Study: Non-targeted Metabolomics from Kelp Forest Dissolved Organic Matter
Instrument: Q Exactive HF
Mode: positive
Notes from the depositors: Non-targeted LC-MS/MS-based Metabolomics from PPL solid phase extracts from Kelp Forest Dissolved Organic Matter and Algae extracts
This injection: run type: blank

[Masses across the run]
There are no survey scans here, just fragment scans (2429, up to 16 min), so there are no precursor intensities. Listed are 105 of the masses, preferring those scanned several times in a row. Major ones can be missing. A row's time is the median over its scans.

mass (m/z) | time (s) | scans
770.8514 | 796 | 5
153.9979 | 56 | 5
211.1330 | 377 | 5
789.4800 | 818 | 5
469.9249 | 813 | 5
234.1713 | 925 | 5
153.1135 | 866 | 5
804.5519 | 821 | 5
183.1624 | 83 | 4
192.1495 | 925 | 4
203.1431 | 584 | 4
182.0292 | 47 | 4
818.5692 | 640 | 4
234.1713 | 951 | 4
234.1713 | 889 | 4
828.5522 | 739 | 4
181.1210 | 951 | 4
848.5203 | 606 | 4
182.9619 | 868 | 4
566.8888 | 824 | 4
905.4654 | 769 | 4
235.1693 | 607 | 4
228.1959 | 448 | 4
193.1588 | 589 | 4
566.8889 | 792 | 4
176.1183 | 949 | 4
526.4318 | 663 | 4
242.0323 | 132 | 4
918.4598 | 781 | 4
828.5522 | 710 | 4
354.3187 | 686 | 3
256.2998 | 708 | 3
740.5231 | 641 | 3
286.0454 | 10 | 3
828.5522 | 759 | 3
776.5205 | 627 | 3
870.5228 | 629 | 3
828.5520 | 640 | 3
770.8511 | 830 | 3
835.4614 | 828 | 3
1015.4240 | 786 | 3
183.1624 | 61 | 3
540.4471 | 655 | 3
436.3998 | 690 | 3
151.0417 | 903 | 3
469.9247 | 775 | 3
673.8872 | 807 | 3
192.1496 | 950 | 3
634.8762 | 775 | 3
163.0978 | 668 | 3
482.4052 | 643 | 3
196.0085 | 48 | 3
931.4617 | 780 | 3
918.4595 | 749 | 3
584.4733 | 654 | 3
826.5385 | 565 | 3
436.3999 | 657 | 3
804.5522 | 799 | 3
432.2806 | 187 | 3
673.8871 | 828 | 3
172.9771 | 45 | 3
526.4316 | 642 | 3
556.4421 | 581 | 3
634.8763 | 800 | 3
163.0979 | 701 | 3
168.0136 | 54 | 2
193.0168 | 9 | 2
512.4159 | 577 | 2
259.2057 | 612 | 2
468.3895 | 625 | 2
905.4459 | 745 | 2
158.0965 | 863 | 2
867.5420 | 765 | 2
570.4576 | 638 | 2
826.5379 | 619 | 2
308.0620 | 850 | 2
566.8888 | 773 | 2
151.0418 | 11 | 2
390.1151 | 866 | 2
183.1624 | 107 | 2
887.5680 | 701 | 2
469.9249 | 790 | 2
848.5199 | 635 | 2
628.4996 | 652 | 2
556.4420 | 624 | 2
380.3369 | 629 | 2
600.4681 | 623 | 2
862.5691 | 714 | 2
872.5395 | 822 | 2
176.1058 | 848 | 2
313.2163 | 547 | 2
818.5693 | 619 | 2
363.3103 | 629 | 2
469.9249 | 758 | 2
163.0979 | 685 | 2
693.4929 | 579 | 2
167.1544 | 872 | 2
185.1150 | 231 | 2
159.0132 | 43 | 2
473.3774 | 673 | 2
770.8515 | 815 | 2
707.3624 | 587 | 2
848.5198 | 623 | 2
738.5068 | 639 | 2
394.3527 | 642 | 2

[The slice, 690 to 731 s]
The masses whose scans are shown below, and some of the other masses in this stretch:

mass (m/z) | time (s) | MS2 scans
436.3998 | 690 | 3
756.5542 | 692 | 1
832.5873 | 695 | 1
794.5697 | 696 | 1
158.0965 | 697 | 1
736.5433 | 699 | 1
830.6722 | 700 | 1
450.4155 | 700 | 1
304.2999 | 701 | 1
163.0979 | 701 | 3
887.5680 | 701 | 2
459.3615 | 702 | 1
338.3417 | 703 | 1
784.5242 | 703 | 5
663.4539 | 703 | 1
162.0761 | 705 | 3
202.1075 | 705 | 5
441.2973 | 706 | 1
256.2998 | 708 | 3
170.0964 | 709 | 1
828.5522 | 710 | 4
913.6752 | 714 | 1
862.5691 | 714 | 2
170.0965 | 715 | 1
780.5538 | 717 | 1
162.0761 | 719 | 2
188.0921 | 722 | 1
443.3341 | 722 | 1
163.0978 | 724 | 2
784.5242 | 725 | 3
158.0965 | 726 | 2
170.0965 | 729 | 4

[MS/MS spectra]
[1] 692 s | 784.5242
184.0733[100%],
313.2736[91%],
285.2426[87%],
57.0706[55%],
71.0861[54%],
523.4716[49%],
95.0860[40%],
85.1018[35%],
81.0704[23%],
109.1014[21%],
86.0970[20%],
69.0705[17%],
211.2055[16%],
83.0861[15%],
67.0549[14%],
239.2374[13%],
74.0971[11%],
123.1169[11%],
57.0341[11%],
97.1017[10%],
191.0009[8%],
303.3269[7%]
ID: Precursor ion composition C39H78NO12S+; no structure assigned.
Assigned peaks:
285.2426 C17H33O3+
239.2374 C16H31O+
211.2055 C14H27O+
191.0009 C6H7O5S+
123.1169 C9H15+
109.1014 C8H13+
97.1017 C7H13+
95.0860 C7H11+
86.0970 C5H12N+
85.1018 C6H13+
83.0861 C6H11+
81.0704 C6H9+
74.0971 C4H12N+
71.0861 C5H11+
69.0705 C5H9+
67.0549 C5H7+
57.0706 C4H9+
57.0341 C3H5O+

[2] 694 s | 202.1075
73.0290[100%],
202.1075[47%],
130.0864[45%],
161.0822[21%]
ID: Ion formula C9H16NO4+; adduct and structure open. Estimated probability 0.99. Likely class: Carboxylic acids and derivatives.
Assigned peaks:
202.1075 precursor
161.0822 C7H13O4+ loss of C2H3N
130.0864 C6H12NO2+ loss of C3H4O2
73.0290 C3H5O2+

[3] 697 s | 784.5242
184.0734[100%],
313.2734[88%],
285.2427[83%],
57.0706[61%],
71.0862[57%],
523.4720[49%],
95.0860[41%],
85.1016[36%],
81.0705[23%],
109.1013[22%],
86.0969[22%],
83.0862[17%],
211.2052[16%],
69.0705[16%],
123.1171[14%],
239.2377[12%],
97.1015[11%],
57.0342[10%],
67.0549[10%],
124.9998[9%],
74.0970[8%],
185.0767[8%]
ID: Level 4: C39H78NO12S+.
Assigned peaks:
285.2427 C17H33O3+
239.2377 C16H31O+
123.1171 C9H15+
109.1013 C8H13+
97.1015 C7H13+
95.0860 C7H11+
86.0969 C5H12N+
85.1016 C6H13+
83.0862 C6H11+
81.0705 C6H9+
74.0970 C4H12N+
71.0862 C5H11+
69.0705 C5H9+
67.0549 C5H7+
57.0706 C4H9+
57.0342 C3H5O+

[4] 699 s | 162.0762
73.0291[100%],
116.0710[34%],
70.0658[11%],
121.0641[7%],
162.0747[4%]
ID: Ion formula C6H12NO4+; adduct and structure open. Estimated probability 0.99.
Assigned peaks:
162.0747 precursor
116.0710 C5H10NO2+ loss of CH2O2
73.0291 C3H5O2+ loss of C3H7NO2
70.0658 C4H8N+ loss of C2H4O4

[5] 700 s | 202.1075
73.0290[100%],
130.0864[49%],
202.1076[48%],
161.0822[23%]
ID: Ion formula C9H16NO4+; adduct and structure open. Estimated probability 0.99. Likely class: Carboxylic acids and derivatives.
Assigned peaks:
202.1076 precursor
161.0822 C7H13O4+ loss of C2H3N
130.0864 C6H12NO2+ loss of C3H4O2
73.0290 C3H5O2+

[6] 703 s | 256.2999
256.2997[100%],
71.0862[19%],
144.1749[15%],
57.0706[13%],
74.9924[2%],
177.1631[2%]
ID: Ion formula C17H38N+; adduct and structure open. Estimated probability 1.00. Likely class: Organonitrogen compounds.
Assigned peaks:
256.2997 precursor
144.1749 C9H22N+
71.0862 C5H11+
57.0706 C4H9+

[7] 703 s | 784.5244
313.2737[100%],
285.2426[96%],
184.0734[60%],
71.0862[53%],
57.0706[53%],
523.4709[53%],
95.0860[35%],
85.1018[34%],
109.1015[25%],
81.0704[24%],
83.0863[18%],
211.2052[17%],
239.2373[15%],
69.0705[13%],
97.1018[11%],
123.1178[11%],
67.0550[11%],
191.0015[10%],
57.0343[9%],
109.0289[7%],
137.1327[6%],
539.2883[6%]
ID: Fragments are those of a sulfoquinovosyldiacylglycerol. Mass fits SQDG 14:0_16:0, C39H74O12S, as [M+NH4]+.
Assigned peaks:
285.2426 C17H33O3+
239.2373 C16H31O+
191.0015 C6H7O5S+
137.1327 C10H17+
123.1178 C9H15+
109.1015 C8H13+
109.0289 C6H5O2+
97.1018 C7H13+
95.0860 C7H11+
85.1018 C6H13+
83.0863 C6H11+
81.0704 C6H9+
71.0862 C5H11+
69.0705 C5H9+
67.0550 C5H7+
57.0706 C4H9+
57.0343 C3H5O+

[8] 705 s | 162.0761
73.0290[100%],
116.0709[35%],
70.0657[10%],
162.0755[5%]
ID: Ion formula C6H12NO4+; adduct and structure open. Estimated probability 0.99.
Assigned peaks:
162.0755 precursor
116.0709 C5H10NO2+ loss of CH2O2
73.0290 C3H5O2+ loss of C3H7NO2
70.0657 C4H8N+ loss of C2H4O4

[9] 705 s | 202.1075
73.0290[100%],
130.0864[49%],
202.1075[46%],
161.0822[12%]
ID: Ion formula C9H16NO4+; adduct and structure open. Estimated probability 0.99. Likely class: Carboxylic acids and derivatives.
Assigned peaks:
202.1075 precursor
161.0822 C7H13O4+ loss of C2H3N
130.0864 C6H12NO2+ loss of C3H4O2
73.0290 C3H5O2+

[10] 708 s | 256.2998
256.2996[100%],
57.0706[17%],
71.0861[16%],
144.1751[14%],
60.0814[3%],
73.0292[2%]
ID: Ion formula C17H38N+; adduct and structure open. Estimated probability 1.00. Likely class: Organonitrogen compounds.
Assigned peaks:
256.2996 precursor
144.1751 C9H22N+
71.0861 C5H11+
60.0814 C3H10N+
57.0706 C4H9+

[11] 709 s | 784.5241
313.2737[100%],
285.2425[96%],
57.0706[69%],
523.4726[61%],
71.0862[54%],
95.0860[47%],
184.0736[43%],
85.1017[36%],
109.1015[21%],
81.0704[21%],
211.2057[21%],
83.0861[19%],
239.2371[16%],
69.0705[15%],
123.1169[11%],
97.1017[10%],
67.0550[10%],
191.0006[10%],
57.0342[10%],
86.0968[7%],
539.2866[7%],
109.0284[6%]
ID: Level 3: SQDG 14:0_16:0 | C39H74O12S | [M+NH4]+.
Assigned peaks:
523.4726 C33H63O4+
285.2425 C17H33O3+
239.2371 C16H31O+
211.2057 C14H27O+
191.0006 C6H7O5S+
123.1169 C9H15+
109.1015 C8H13+
109.0284 C6H5O2+
97.1017 C7H13+
95.0860 C7H11+
85.1017 C6H13+
83.0861 C6H11+
81.0704 C6H9+
71.0862 C5H11+
69.0705 C5H9+
67.0550 C5H7+
57.0706 C4H9+
57.0342 C3H5O+

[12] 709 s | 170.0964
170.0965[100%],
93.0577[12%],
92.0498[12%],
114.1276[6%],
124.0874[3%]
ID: Ion formula C12H12N+; adduct and structure open. Estimated probability 1.00. Likely class: Benzene and substituted derivatives.
Assigned peaks:
170.0965 precursor
93.0577 C6H7N+•
92.0498 C6H6N+ loss of C6H6

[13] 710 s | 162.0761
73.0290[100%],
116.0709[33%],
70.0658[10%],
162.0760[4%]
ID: Ion formula C6H12NO4+; adduct and structure open. Estimated probability 0.99.
Assigned peaks:
162.0760 precursor
116.0709 C5H10NO2+ loss of CH2O2
73.0290 C3H5O2+ loss of C3H7NO2
70.0658 C4H8N+ loss of C2H4O4

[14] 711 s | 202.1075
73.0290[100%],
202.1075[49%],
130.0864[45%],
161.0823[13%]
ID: Ion formula C9H16NO4+; adduct and structure open. Estimated probability 0.99. Likely class: Carboxylic acids and derivatives.
Assigned peaks:
202.1075 precursor
161.0823 C7H13O4+ loss of C2H3N
130.0864 C6H12NO2+ loss of C3H4O2
73.0290 C3H5O2+

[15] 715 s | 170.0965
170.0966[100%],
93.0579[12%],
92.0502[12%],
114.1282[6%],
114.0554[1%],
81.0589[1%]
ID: Ion formula C12H12N+; adduct and structure open. Estimated probability 1.00. Likely class: Benzene and substituted derivatives.
Assigned peaks:
170.0966 precursor
93.0579 C6H7N+•
92.0502 C6H6N+ loss of C6H6

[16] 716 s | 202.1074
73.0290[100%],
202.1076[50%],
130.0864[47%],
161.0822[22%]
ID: Ion formula C9H16NO4+; adduct and structure open. Estimated probability 0.99. Likely class: Carboxylic acids and derivatives.
Assigned peaks:
202.1076 precursor
161.0822 C7H13O4+ loss of C2H3N
130.0864 C6H12NO2+ loss of C3H4O2
73.0290 C3H5O2+

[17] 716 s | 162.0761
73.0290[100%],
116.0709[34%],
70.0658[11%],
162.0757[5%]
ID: Ion formula C6H12NO4+; adduct and structure open. Estimated probability 0.99.
Assigned peaks:
162.0757 precursor
116.0709 C5H10NO2+ loss of CH2O2
73.0290 C3H5O2+ loss of C3H7NO2
70.0658 C4H8N+ loss of C2H4O4

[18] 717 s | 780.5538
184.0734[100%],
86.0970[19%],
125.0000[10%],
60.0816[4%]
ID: Fragments are those of a phosphatidylcholine. Mass fits PC 36:5, C44H78NO8P, as [M+H]+. Only the total of carbons and double bonds is known.
Assigned peaks:
184.0734 C5H15NO4P+
125.0000 C2H6O4P+
86.0970 C5H12N+
60.0816 C3H10N+

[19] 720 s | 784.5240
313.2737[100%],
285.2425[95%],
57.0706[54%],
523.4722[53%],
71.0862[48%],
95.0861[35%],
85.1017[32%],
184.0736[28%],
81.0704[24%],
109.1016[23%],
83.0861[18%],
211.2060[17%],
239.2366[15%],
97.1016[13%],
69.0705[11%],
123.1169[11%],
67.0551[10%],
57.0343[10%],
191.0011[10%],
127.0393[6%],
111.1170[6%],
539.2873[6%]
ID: Fragments are those of a sulfoquinovosyldiacylglycerol. Mass fits SQDG 14:0_16:0, C39H74O12S, as [M+NH4]+.
Assigned peaks:
523.4722 C33H63O4+
285.2425 C17H33O3+
211.2060 C14H27O+
191.0011 C6H7O5S+
127.0393 C6H7O3+
123.1169 C9H15+
111.1170 C8H15+
109.1016 C8H13+
97.1016 C7H13+
95.0861 C7H11+
85.1017 C6H13+
83.0861 C6H11+
81.0704 C6H9+
71.0862 C5H11+
69.0705 C5H9+
67.0551 C5H7+
57.0706 C4H9+
57.0343 C3H5O+

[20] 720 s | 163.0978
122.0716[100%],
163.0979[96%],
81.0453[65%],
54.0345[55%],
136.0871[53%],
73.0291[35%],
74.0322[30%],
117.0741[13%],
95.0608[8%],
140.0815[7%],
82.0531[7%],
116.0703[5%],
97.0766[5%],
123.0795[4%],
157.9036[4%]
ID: Ion formula C8H11N4+; adduct and structure open. Estimated probability 1.00.
Assigned peaks:
163.0979 precursor
136.0871 C7H10N3+ loss of HCN
122.0716 C6H8N3+ loss of C2H3N
97.0766 C5H9N2+ loss of C3H2N2
95.0608 C5H7N2+ loss of C3H4N2
81.0453 C4H5N2+ loss of C4H6N2
54.0345 C3H4N+

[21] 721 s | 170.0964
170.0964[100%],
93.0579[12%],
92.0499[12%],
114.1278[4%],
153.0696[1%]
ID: Ion formula C12H12N+; adduct and structure open. Estimated probability 1.00. Likely class: Benzene and substituted derivatives.
Assigned peaks:
170.0964 precursor
153.0696 C12H9+ loss of NH3
93.0579 C6H7N+•
92.0499 C6H6N+ loss of C6H6

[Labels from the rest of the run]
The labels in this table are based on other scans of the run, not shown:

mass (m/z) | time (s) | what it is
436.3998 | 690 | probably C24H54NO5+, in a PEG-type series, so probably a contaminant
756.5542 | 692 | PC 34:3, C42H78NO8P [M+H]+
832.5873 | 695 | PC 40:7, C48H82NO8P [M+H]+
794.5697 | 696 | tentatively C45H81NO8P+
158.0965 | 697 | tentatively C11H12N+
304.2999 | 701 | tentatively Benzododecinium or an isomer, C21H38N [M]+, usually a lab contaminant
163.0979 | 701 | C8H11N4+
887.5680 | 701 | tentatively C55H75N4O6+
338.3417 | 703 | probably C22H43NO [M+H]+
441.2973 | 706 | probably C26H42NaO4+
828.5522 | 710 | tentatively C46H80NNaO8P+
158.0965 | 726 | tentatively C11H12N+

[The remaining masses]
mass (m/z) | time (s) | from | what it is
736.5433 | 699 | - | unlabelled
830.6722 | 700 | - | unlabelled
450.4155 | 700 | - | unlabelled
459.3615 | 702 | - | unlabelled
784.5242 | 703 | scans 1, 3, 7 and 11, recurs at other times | SQDG 14:0_16:0, C39H74O12S [M+NH4]+ (perhaps background, or a peak's tail)
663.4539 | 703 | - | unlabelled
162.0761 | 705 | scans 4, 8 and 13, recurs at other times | C6H12NO4+ (perhaps background, or a peak's tail)
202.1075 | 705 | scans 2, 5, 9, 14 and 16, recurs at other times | C9H16NO4+ (perhaps background, or a peak's tail)
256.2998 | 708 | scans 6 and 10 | C17H38N+
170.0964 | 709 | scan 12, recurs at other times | C12H12N+ (perhaps background, or a peak's tail)
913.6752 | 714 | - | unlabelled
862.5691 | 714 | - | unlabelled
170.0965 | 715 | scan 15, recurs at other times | C12H12N+ (perhaps background, or a peak's tail)
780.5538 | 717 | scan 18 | PC 36:5, C44H78NO8P [M+H]+
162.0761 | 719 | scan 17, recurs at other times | C6H12NO4+ (perhaps background, or a peak's tail)
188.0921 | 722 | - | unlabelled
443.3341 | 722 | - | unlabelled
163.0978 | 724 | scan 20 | C8H11N4+
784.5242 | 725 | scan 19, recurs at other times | SQDG 14:0_16:0, C39H74O12S [M+NH4]+ (perhaps background, or a peak's tail)
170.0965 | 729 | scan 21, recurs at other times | C12H12N+ (perhaps background, or a peak's tail)